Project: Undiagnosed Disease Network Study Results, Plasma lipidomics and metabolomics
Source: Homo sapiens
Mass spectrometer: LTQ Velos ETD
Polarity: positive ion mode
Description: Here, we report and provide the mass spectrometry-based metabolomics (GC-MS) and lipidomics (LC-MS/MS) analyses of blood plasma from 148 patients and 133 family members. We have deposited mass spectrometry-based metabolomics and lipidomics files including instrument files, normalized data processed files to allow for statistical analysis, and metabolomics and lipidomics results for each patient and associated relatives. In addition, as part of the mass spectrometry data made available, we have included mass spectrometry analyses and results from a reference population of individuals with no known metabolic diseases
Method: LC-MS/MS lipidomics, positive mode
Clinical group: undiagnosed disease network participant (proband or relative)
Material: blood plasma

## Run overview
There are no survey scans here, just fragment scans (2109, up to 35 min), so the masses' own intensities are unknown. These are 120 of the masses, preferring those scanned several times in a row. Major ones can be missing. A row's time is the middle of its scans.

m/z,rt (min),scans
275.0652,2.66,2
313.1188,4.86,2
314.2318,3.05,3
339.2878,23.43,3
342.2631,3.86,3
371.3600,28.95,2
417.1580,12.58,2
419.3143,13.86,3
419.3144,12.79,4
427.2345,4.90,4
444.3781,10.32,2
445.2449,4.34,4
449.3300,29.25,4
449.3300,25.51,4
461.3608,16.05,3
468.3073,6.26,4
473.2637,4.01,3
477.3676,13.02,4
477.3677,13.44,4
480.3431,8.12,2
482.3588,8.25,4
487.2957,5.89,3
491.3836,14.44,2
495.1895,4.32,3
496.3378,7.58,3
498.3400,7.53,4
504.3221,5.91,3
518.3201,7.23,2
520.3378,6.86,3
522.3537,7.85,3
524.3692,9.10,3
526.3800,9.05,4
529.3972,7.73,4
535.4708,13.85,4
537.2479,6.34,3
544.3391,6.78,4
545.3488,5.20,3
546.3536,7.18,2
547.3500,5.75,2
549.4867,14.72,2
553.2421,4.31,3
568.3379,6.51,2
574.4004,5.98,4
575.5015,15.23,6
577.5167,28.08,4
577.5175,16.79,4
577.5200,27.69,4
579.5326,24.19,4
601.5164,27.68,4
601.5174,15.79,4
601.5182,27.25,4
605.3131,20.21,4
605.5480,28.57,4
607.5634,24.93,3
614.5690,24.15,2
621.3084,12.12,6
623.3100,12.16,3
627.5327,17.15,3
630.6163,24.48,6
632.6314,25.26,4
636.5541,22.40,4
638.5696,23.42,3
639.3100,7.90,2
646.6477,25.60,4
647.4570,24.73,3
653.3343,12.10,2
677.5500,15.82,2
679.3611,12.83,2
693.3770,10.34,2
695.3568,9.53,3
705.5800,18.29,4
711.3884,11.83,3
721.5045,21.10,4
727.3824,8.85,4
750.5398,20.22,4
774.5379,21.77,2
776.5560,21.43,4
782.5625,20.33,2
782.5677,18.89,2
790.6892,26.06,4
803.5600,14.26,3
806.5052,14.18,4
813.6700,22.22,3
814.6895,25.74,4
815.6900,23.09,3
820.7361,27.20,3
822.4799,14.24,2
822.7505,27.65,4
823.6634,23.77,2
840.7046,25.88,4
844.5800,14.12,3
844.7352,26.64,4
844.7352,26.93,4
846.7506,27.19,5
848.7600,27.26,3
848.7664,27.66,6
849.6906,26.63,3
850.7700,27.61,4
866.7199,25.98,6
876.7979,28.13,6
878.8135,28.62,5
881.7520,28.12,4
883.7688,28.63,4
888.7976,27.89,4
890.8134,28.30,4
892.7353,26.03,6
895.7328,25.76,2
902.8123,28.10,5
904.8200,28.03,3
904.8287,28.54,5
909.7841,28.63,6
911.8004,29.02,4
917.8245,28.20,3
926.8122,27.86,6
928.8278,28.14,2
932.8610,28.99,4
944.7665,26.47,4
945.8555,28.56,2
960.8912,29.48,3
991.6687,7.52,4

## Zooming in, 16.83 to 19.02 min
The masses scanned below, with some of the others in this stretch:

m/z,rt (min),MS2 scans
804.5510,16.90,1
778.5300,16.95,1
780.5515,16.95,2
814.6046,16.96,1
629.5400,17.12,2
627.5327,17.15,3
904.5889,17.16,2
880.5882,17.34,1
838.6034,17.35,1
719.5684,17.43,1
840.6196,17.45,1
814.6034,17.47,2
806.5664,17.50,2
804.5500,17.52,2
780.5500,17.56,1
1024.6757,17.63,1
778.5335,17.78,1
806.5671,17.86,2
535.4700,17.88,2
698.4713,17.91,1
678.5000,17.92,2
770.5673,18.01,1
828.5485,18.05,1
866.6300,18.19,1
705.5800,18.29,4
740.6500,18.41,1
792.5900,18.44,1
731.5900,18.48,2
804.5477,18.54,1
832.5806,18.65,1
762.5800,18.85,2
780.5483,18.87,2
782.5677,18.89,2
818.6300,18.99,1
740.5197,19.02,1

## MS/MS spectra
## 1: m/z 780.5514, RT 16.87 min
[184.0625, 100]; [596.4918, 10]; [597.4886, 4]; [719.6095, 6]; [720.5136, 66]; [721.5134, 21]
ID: The ion is C44H79NO8P+. This scan alone may not settle the call. Some main peaks are unassigned, so the spectrum may be mixed.

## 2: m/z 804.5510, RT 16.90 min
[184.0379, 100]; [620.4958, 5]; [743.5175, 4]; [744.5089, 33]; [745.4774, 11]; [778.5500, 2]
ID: C46H79NO8P+; most likely C46H78NO8P as [M+H]+. No structure assigned. Estimated probability 0.81. Class: Glycerophospholipids. This scan alone may not settle the call.
Peaks:
- 745.4774 = C43H70O8P+
- 744.5089 = C44H73O7P+•
- 184.0379 = C11H6NO2+

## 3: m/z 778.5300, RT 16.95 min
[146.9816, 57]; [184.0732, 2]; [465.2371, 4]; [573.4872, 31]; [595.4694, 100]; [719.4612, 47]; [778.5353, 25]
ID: Tentative composition C42H78NNaO8P+. Estimated probability 0.51. Class: Glycerophospholipids.
Peaks:
- 778.5353 = C42H78NNaO8P+ precursor
- 719.4612 = C39H69NaO8P+
- 573.4872 = C37H65O4+
- 146.9816 = C2H5NaO4P+

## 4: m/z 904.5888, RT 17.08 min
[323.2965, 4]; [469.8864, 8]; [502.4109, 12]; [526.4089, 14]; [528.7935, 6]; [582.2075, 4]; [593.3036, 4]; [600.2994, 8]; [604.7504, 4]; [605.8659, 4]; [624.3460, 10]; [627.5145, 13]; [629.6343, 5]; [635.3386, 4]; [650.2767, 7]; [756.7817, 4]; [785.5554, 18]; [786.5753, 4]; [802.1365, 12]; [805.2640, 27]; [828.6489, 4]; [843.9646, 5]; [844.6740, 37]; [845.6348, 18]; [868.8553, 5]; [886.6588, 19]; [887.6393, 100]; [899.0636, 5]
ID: Tentative composition C47H87NO13P+. Some main peaks are unassigned, so the spectrum may be mixed.

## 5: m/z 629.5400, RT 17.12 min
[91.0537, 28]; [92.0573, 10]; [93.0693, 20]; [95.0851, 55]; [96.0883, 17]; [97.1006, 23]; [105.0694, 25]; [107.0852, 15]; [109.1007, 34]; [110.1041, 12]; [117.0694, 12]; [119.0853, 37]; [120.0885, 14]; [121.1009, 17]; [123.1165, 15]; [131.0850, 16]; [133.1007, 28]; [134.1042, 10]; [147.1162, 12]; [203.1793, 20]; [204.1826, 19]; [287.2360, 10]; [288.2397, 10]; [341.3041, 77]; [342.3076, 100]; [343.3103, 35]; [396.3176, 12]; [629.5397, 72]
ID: Tentative composition C41H71O4+. The selected precursor is its M+2 isotope peak. Estimated probability 0.72.

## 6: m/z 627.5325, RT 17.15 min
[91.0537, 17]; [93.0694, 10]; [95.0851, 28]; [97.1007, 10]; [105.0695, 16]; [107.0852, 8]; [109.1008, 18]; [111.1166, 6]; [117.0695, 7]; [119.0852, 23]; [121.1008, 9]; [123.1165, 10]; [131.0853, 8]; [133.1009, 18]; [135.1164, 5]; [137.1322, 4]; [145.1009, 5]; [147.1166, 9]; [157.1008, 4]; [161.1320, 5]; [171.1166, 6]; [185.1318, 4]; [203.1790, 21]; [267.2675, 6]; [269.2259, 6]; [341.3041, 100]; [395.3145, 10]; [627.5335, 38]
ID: Tentative composition C41H71O4+.
Peaks:
- 627.5335 = C41H71O4+ precursor
- 395.3145 = C24H43O4+
- 341.3041 = C21H41O3+
- 269.2259 = C20H29+
- 267.2675 = C18H35O+
- 203.1790 = C15H23+
- 185.1318 = C14H17+
- 171.1166 = C13H15+
- 161.1320 = C12H17+
- 157.1008 = C12H13+
- 147.1166 = C11H15+
- 145.1009 = C11H13+
- 137.1322 = C10H17+
- 135.1164 = C10H15+
- 133.1009 = C10H13+
- 131.0853 = C10H11+
- 123.1165 = C9H15+
- 121.1008 = C9H13+
- 119.0852 = C9H11+
- 117.0695 = C9H9+
- 111.1166 = C8H15+
- 109.1008 = C8H13+
- 107.0852 = C8H11+
- 105.0695 = C8H9+
- 97.1007 = C7H13+
- 95.0851 = C7H11+
- 93.0694 = C7H9+
- 91.0537 = C7H7+

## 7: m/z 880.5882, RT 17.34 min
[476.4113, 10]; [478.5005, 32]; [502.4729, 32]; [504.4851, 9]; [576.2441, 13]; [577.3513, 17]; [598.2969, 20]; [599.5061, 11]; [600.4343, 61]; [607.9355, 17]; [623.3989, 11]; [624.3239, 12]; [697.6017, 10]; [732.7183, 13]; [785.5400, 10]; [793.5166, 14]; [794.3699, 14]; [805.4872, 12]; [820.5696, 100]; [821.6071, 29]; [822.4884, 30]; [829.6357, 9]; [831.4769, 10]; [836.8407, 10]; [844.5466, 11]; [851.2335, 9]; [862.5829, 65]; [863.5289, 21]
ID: Tentative composition C45H87NO13P+. This scan alone may not settle the call.

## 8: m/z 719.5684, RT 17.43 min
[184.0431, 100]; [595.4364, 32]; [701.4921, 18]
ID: Likely the lipid SM 34:1;O3 (C39H79N2O7P, [M+H]+). This scan alone may not settle the call. Estimated probability 0.76.

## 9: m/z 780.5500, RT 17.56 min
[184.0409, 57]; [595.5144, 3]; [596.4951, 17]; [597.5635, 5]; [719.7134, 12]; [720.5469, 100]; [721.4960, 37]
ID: Tentative composition C44H79NO8P+.

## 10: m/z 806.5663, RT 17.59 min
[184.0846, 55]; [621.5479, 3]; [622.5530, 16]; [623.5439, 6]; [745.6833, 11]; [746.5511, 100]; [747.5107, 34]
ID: Tentative composition C46H81NO8P+.

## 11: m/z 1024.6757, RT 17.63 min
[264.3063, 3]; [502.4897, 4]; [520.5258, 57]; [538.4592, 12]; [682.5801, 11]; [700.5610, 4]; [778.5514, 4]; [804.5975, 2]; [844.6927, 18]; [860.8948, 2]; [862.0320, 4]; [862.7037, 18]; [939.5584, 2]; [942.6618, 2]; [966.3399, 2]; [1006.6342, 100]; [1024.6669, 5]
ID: Tentative composition C52H98NO18+. This scan alone may not settle the call.

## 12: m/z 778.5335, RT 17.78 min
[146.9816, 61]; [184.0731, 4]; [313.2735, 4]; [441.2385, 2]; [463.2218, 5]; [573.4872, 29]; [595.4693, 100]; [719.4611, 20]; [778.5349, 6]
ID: Tentative composition C42H78NNaO8P+. Estimated probability 0.51. Class: Glycerophospholipids.
Peaks:
- 778.5349 = C42H78NNaO8P+ precursor
- 719.4611 = C39H69NaO8P+
- 573.4872 = C37H65O4+
- 463.2218 = C23H37NaO6P+
- 146.9816 = C2H5NaO4P+

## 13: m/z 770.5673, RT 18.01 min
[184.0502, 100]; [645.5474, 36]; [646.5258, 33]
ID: Tentative composition C43H81NO8P+. This scan alone may not settle the call.

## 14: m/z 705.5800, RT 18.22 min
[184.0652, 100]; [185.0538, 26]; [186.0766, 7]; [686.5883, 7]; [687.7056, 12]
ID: Tentative composition C40H82O7P+. This scan alone may not settle the call. Estimated probability 0.67.

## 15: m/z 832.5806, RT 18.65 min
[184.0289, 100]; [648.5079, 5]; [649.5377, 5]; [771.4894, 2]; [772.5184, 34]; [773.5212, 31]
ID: Tentative composition C48H83NO8P+. Estimated probability 0.74. Class: Glycerophospholipids. This scan alone may not settle the call.
Peaks:
- 648.5079 = C39H71NO4P+
- 184.0289 = C8H9O3P+•

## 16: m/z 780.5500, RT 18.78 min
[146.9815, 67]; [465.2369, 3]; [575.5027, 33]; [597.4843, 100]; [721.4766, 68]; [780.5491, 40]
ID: C42H80NNaO8P+; most likely C42H80NO8P as [M+Na]+. No structure assigned. Estimated probability 0.83. Class: Glycerophospholipids.
Peaks:
- 780.5491 = C42H80NNaO8P+ precursor
- 721.4766 = C39H71NaO8P+
- 575.5027 = C37H67O4+
- 146.9815 = C2H5NaO4P+

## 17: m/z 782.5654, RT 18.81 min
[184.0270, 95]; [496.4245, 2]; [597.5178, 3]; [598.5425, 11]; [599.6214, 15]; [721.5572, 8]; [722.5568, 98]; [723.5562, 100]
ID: Likely the lipid PC 36:4 (C44H80NO8P, [M+H]+). Estimated probability 0.81.
Peaks:
- 723.5562 = C42H78NO6P+•
- 184.0270 = C8H9O3P+•

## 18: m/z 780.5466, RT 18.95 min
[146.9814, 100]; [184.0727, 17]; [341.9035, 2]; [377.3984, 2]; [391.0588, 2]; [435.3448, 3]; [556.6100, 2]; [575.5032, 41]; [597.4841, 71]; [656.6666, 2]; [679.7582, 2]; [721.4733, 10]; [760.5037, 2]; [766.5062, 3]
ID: C42H80NNaO8P+; most likely C42H80NO8P as [M+Na]+. No structure assigned. Estimated probability 0.82. Class: Glycerophospholipids.
Peaks:
- 721.4733 = C39H71NaO8P+
- 575.5032 = C37H67O4+
- 146.9814 = C2H5NaO4P+

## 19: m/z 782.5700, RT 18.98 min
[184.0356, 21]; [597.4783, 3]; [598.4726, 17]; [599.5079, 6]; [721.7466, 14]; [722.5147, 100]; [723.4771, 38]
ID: Tentative composition C44H81NO8P+. This scan alone may not settle the call.

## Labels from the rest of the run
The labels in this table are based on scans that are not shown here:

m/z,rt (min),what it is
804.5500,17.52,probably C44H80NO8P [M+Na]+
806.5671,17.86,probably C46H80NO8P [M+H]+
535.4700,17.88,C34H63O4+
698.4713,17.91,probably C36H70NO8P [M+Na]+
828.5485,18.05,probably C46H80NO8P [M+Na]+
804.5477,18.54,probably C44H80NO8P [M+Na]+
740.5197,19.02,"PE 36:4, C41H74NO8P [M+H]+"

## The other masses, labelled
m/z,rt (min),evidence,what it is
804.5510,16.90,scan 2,probably C46H78NO8P [M+H]+
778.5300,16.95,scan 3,tentatively C42H78NNaO8P+
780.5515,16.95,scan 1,probably C44H79NO8P+ (the spectrum may be mixed)
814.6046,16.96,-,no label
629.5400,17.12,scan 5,perhaps an isotope peak of C41H71O4+
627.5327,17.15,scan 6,tentatively C41H71O4+
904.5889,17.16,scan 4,tentatively C47H87NO13P+ (the spectrum may be mixed)
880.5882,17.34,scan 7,tentatively C45H87NO13P+
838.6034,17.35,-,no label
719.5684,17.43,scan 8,"likely SM 34:1;O3, C39H79N2O7P [M+H]+"
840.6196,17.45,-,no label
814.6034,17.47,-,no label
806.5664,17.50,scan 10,tentatively C46H81NO8P+
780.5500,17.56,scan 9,tentatively C44H79NO8P+
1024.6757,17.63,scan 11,tentatively C52H98NO18+
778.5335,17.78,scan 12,tentatively C42H78NNaO8P+
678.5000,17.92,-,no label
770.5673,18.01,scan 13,tentatively C43H81NO8P+
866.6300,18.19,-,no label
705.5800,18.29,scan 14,tentatively C40H82O7P+
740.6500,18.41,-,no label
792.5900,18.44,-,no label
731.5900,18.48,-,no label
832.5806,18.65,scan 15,tentatively C48H83NO8P+
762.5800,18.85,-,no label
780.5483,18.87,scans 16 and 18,probably C42H80NO8P [M+Na]+
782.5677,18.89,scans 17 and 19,"likely PC 36:4, C44H80NO8P [M+H]+"
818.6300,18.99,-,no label